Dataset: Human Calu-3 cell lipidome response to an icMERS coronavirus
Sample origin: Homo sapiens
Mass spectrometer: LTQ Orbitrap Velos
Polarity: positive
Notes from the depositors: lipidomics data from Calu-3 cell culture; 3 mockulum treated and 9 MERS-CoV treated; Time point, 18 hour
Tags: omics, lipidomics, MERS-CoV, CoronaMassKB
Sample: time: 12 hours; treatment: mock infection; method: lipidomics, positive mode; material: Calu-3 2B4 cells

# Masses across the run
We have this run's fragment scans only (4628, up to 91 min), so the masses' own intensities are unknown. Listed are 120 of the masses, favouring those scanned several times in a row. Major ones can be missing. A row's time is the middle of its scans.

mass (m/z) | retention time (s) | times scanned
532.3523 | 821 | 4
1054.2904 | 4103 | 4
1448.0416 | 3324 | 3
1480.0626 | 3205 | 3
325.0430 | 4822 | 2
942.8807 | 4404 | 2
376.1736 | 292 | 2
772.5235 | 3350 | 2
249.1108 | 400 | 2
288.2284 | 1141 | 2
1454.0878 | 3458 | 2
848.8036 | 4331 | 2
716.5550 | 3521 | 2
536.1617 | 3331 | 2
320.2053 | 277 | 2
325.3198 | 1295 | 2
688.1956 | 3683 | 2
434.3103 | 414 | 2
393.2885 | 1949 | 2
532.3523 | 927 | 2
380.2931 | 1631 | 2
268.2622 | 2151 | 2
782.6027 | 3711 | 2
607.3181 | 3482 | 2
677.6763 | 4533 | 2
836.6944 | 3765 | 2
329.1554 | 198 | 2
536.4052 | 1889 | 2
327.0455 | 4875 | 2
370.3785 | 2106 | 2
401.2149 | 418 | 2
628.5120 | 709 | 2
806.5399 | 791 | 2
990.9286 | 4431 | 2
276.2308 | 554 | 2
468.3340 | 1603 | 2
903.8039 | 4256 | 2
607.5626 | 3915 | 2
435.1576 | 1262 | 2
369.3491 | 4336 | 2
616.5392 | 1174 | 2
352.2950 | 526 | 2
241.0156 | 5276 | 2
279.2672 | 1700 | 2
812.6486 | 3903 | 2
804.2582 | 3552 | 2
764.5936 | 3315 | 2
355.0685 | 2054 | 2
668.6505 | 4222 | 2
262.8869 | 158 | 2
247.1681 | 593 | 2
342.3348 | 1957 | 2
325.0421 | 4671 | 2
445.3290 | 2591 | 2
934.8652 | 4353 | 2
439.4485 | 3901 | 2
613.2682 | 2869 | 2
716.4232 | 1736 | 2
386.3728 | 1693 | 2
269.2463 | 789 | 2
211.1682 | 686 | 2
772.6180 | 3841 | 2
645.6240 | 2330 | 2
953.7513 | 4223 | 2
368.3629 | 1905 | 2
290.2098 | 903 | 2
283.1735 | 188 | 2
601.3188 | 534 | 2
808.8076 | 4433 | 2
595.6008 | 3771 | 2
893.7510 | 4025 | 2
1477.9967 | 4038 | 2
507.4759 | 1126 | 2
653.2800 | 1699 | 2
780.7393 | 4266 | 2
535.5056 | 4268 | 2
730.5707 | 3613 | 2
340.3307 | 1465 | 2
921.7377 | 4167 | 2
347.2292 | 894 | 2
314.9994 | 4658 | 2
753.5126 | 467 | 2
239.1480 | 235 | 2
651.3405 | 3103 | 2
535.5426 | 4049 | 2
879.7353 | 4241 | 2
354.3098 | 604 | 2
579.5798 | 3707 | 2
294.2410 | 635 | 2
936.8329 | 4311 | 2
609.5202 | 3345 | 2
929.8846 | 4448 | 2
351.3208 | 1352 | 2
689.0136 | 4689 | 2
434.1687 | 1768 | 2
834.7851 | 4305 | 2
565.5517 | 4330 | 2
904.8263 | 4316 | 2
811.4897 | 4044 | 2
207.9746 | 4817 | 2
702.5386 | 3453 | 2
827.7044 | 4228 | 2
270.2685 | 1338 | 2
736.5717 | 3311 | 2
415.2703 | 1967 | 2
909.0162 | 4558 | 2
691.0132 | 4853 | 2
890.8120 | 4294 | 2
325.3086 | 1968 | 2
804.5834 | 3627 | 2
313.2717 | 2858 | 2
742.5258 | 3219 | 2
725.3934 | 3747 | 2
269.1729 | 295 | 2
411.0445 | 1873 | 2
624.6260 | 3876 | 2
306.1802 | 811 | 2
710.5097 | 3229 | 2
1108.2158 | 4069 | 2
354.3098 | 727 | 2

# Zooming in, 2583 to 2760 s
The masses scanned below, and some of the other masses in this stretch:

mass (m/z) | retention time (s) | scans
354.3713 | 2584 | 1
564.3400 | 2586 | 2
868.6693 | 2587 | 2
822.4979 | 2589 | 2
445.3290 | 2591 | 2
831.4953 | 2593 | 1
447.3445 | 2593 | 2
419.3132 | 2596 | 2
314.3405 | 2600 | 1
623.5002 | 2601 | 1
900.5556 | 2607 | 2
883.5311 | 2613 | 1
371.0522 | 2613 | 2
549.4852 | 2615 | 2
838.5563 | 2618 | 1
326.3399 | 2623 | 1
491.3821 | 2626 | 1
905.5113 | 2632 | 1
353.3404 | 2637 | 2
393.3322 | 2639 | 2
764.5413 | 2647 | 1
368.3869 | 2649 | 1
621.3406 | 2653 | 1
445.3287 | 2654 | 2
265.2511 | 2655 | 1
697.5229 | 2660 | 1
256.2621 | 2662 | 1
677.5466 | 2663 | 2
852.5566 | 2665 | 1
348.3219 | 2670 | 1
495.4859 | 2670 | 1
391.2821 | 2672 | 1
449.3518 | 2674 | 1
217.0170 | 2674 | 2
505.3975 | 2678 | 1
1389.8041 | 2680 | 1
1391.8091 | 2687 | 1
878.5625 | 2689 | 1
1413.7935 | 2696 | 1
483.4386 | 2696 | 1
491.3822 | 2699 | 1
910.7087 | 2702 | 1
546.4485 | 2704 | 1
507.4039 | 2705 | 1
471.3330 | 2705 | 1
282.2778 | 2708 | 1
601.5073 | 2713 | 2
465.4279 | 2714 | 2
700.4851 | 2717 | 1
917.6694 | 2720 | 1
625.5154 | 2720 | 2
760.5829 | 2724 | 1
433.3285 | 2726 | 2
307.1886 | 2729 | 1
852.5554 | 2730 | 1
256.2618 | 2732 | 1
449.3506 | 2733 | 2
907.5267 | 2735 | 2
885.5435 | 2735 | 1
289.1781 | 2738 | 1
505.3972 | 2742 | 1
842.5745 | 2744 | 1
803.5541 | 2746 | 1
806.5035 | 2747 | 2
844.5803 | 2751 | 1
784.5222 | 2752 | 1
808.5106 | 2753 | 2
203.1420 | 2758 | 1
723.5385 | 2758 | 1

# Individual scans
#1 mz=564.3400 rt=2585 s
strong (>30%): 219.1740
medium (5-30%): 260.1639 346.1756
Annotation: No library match. Tentative formulas, best first: C33H46N3O5+ 0.45.

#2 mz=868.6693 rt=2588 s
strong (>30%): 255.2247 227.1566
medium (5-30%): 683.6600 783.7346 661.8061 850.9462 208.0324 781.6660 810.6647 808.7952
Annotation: Ion formula C46H94NO13+; adduct and structure open. A better scan would help confirm this. Some main peaks are unassigned, so the spectrum may be mixed.

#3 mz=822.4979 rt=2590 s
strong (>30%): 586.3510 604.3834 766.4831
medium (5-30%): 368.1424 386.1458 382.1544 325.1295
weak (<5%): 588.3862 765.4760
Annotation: C48H69N3NaO7+; most likely C48H69N3O7 as [M+Na]+. No structure assigned. A better scan would help confirm this. Confidence 0.83.
Candidates for C48H69N3O7 [M+Na]+, with the chance of each: CC(C)(C)c1cc(Cn2c(=O)n(Cc3cc(C(C)(C)C)c(O)c(C(C)(C)C)c3)c(=O)n(Cc3cc(C(C)(C)C)c(O)c(C(C)(C)CO)c3)c2=O)cc(C(C)(C)C)c1O (in silico): 0.05; CC(C)(C)c1cc(Cn2c(=O)n(Cc3cc(C(C)(C)C)c(O)c(C(C)(C)C)c3)c(=O)n(C(O)c3cc(C(C)(C)C)c(O)c(C(C)(C)C)c3)c2=O)cc(C(C)(C)C)c1O (in silico): 0.03; CC(C)(C)c1cc(Cn2c(=O)n(Cc3cc(C(C)(C)C)c(O)c(C(C)(C)C)c3)c(=O)n(Cc3cc(C(C)(C)C)c(O)c(C(C)(C)C)c3O)c2=O)cc(C(C)(C)C)c1O (in silico): 0.03; not listed: 0.89
Fragment ions: 325.1295 = C20H18N2NaO+; 386.1458 = C21H21N3NaO3+; 604.3834 = C35H53N2NaO5+•

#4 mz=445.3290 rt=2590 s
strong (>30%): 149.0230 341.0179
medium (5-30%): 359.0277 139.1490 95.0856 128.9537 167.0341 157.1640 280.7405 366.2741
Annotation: Likely siloxane background ion. A better scan would help confirm this. Confidence 0.93.

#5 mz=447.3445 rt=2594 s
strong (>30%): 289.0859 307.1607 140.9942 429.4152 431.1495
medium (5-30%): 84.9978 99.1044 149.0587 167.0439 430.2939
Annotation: Tentative composition C28H47O4+. Some main peaks are unassigned, so the spectrum may be mixed.

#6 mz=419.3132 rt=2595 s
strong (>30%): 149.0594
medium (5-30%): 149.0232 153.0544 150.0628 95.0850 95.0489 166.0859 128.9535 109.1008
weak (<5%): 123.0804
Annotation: C26H43O4+; most likely C26H42O4 as [M+H]+. No structure assigned. Confidence 0.88.
Fragment ions: 95.0489 = C6H7O+; 95.0850 = C7H11+; 109.1008 = C8H13+; 123.0804 = C8H11O+; 149.0232 = C8H5O3+; 149.0594 = C9H9O2+; 153.0544 = C8H9O3+

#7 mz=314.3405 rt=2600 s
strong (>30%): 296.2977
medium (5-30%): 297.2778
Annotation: Tentative composition C20H44NO+. A better scan would help confirm this.

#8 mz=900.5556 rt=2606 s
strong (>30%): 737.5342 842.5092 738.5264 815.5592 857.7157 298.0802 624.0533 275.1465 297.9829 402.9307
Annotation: Tentative composition C47H83NO13P+. Another ion of the same compound would help confirm this.

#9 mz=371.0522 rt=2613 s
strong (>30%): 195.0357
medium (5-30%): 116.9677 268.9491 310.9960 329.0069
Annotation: Likely metal adduct ion. Confidence 0.78.

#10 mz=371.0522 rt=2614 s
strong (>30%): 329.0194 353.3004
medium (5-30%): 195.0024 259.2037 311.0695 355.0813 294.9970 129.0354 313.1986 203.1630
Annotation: Likely metal adduct ion. A better scan would help confirm this. Confidence 0.76.

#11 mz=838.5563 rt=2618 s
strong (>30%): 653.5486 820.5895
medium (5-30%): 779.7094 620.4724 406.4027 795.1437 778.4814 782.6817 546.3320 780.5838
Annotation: [M+H]+ of PS 40:5, C46H80NO10P (rule-based lipid annotation).
Fragment ions: 406.4027 = C27H52NO+; 546.3320 = C31H49NO5P+

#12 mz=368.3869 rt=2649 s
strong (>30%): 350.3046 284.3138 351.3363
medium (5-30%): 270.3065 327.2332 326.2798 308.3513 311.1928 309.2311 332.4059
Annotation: Tentative composition C24H50NO+. A better scan would help confirm this.

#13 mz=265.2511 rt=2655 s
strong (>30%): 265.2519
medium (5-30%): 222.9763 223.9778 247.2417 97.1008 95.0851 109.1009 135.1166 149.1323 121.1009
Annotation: Ion formula C18H33O+; adduct and structure open. Confidence 1.00. Class: Fatty Acyls.
Fragment ions: 95.0851 = C7H11+; 97.1008 = C7H13+; 109.1009 = C8H13+; 121.1009 = C9H13+; 135.1166 = C10H15+; 149.1323 = C11H17+; 247.2417 = C18H31+ (H2O lost); 265.2519 = C18H33O+ precursor

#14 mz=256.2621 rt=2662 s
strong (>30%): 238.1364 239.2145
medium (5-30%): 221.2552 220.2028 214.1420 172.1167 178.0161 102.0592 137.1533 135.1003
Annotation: Tentative composition C16H34NO+. Some main peaks are unassigned, so the spectrum may be mixed.

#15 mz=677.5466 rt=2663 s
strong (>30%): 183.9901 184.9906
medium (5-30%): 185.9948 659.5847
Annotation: Likely inorganic or metal-containing ion. A better scan would help confirm this. Confidence 0.78.

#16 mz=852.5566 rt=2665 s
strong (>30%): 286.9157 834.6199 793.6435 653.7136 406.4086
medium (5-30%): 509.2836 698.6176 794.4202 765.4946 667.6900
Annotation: Tentative composition C43H83NO13P+. Another ion of the same compound would help confirm this. Some main peaks are unassigned, so the spectrum may be mixed.

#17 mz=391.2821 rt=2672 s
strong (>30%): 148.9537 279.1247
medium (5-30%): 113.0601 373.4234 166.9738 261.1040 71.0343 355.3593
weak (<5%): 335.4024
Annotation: Tentative composition C24H39O4+. Some main peaks are unassigned, so the spectrum may be mixed.

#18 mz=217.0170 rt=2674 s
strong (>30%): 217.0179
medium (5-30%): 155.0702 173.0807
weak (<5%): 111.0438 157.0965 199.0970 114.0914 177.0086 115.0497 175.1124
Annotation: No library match. No confident formula. Small ions: 111.0438 C6H7O2+.

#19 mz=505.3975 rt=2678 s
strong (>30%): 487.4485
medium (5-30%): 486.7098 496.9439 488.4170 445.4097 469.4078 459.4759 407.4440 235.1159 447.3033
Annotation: Tentative composition C30H53N2O4+. A better scan would help confirm this.

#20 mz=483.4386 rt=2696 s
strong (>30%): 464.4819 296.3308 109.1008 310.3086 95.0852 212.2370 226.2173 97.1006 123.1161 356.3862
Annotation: Tentative composition C30H59O4+. A better scan would help confirm this.

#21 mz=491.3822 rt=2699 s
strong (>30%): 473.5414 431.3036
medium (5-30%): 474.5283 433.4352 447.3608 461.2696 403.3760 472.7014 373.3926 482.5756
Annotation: Tentative composition C29H51N2O4+. A better scan would help confirm this.

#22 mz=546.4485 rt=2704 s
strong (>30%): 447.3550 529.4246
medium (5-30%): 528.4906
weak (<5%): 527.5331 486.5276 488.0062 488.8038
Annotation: Ion formula C34H60NO4+; adduct and structure open. A better scan would help confirm this.

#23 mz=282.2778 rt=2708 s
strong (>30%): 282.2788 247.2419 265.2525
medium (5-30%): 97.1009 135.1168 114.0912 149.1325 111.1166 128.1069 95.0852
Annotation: Tentatively the lipid FA 18:1 amide (C18H35NO, [M+H]+). Confidence 0.61.
Fragment ions: 95.0852 = C7H11+; 97.1009 = C7H13+; 111.1166 = C8H15+; 114.0912 = C6H12NO+; 128.1069 = C7H14NO+; 135.1168 = C10H15+; 149.1325 = C11H17+; 247.2419 = C18H31+ (H2O + NH3 lost); 265.2525 = C18H33O+ (NH3 lost); 282.2788 = C18H36NO+ precursor

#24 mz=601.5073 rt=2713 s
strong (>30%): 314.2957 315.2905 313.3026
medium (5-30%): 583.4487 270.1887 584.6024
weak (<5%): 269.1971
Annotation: Tentative composition C39H67O4+. The selected precursor is its M+2 isotope peak.

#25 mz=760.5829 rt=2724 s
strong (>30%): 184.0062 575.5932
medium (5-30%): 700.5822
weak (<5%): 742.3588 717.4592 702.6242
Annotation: Tentative composition C42H83NO8P+. A better scan would help confirm this. Confidence 0.73.

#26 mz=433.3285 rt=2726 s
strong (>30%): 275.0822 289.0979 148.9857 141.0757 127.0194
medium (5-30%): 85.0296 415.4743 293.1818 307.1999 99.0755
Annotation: Tentative composition C27H45O4+. A better scan would help confirm this. Some main peaks are unassigned, so the spectrum may be mixed.

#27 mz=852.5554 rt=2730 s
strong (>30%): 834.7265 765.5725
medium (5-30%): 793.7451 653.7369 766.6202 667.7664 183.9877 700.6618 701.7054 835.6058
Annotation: Tentative composition C43H83NO13P+. Some main peaks are unassigned, so the spectrum may be mixed.

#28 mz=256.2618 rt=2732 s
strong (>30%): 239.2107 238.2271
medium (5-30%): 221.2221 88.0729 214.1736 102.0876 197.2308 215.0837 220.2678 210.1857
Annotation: Ion formula C16H34NO+; adduct and structure open. A better scan would help confirm this. Some main peaks are unassigned, so the spectrum may be mixed.

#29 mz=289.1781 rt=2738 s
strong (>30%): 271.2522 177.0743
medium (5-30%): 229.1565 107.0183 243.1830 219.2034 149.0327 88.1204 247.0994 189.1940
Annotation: Tentative composition C18H25O3+. A better scan would help confirm this. Some main peaks are unassigned, so the spectrum may be mixed.

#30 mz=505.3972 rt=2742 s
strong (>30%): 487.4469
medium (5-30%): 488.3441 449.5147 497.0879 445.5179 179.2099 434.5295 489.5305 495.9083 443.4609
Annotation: Tentative composition C30H53N2O4+. A better scan would help confirm this.

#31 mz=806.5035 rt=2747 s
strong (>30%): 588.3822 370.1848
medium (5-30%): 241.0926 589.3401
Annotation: C48H69N3NaO6+; most likely C48H69N3O6 as [M+Na]+. No structure assigned. Confidence 0.75. Class: Benzene and substituted derivatives. A better scan would help confirm this.
Fragment ions: 370.1848 = C19H27N2NaO4+•; 589.3401 = C37H46N2NaO3+

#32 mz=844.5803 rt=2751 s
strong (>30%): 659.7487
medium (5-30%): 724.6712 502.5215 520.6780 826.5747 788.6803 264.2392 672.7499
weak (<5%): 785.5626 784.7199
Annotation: Tentative composition C49H83NO8P+. A better scan would help confirm this. Some main peaks are unassigned, so the spectrum may be mixed.

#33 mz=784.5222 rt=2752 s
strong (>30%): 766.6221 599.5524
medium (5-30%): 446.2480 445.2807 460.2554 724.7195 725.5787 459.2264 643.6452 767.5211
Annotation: Tentative composition C48H70N3O6+. Another ion of the same compound would help confirm this. Some main peaks are unassigned, so the spectrum may be mixed.

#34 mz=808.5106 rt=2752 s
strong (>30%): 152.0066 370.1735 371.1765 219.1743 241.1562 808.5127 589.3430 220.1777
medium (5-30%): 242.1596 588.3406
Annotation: Tentative composition C48H69N3NaO6+. The selected precursor is its M+2 isotope peak. Confidence 0.51.

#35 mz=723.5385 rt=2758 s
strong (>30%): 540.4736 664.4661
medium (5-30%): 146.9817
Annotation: Tentatively the lipid SM 34:2;O2 (C39H77N2O6P, [M+Na]+). Confidence 0.55.
Fragment ions: 146.9817 = C2H5NaO4P+; 540.4736 = C34H63NNaO2+; 664.4661 = C36H68NNaO6P+ (C3H9N lost)

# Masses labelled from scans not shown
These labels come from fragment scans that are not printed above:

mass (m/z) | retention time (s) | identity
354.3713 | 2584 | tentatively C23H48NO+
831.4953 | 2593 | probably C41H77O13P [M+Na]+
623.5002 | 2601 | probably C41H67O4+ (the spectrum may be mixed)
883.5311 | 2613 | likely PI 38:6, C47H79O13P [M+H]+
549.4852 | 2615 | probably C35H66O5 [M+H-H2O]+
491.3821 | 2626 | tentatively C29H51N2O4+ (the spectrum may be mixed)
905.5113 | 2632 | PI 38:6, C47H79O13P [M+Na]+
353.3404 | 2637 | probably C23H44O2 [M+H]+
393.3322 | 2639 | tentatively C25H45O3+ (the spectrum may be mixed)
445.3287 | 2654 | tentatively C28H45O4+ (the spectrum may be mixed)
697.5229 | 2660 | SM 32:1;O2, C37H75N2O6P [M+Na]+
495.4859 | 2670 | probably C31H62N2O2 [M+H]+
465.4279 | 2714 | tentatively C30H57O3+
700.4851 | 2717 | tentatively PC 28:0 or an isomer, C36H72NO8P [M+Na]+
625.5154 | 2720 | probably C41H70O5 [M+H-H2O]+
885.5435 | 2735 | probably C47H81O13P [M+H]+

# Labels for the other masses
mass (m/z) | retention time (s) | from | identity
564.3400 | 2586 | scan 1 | unknown
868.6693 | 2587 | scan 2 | probably C46H94NO13+ (the spectrum may be mixed)
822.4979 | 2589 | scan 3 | probably C48H69N3O7 [M+Na]+
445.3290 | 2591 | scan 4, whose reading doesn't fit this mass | unknown
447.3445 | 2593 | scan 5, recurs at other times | tentatively C28H47O4+ (the spectrum may be mixed) (perhaps background, or a peak's tail)
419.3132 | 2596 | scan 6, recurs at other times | probably C26H42O4 [M+H]+ (perhaps background, or a peak's tail)
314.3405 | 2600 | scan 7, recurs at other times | tentatively C20H44NO+ (perhaps background, or a peak's tail)
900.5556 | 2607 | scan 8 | tentatively C47H83NO13P+
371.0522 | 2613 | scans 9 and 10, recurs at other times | probably a metal adduct ion (perhaps background, or a peak's tail)
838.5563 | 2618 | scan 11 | PS 40:5, C46H80NO10P [M+H]+
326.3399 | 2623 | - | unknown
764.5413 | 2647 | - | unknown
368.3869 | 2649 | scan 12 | tentatively C24H50NO+
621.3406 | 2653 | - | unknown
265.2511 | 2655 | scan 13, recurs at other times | C18H33O+ (perhaps background, or a peak's tail)
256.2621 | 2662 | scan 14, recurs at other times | tentatively C16H34NO+ (the spectrum may be mixed) (perhaps background, or a peak's tail)
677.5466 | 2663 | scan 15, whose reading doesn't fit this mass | unknown
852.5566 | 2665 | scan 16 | tentatively C43H83NO13P+ (the spectrum may be mixed)
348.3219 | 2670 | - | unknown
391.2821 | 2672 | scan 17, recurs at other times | tentatively C24H39O4+ (the spectrum may be mixed) (perhaps background, or a peak's tail)
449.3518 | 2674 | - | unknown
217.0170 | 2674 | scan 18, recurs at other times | unknown (perhaps background, or a peak's tail)
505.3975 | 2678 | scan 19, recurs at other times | tentatively C30H53N2O4+ (perhaps background, or a peak's tail)
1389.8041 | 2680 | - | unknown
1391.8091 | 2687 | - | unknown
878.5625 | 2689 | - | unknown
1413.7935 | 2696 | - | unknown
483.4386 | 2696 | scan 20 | tentatively C30H59O4+
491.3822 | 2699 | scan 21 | tentatively C29H51N2O4+
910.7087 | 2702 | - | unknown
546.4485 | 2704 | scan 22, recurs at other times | probably C34H60NO4+ (perhaps background, or a peak's tail)
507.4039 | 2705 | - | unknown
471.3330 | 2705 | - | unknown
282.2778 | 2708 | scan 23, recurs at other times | tentatively FA 18:1 amide, C18H35NO [M+H]+, usually a lab contaminant (perhaps background, or a peak's tail)
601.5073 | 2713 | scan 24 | perhaps an isotope peak of C39H67O4+
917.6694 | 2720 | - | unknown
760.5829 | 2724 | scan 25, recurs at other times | tentatively C42H83NO8P+ (perhaps background, or a peak's tail)
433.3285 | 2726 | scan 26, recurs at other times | tentatively C27H45O4+ (the spectrum may be mixed) (perhaps background, or a peak's tail)
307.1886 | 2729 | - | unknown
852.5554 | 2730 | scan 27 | tentatively C43H83NO13P+ (the spectrum may be mixed)
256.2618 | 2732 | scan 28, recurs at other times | probably C16H34NO+ (the spectrum may be mixed) (perhaps background, or a peak's tail)
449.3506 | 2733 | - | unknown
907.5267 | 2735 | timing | probably [M+Na]+ of the molecule that gives 885.5435 (C47H81O13P)
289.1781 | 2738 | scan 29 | tentatively C18H25O3+ (the spectrum may be mixed)
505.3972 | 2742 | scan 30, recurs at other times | tentatively C30H53N2O4+ (perhaps background, or a peak's tail)
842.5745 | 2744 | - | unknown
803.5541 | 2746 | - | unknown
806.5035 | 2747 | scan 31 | probably C48H69N3O6 [M+Na]+
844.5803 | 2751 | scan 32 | tentatively C49H83NO8P+ (the spectrum may be mixed)
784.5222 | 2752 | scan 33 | tentatively C48H70N3O6+ (the spectrum may be mixed)
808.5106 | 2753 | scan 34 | perhaps an isotope peak of C48H69N3NaO6+
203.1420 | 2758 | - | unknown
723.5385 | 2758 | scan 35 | tentatively SM 34:2;O2, C39H77N2O6P [M+Na]+

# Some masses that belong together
- At 2735 s, 2 masses probably come from one molecule, C47H81O13P: 885.5435 [M+H]+ and 907.5267 [M+Na]+.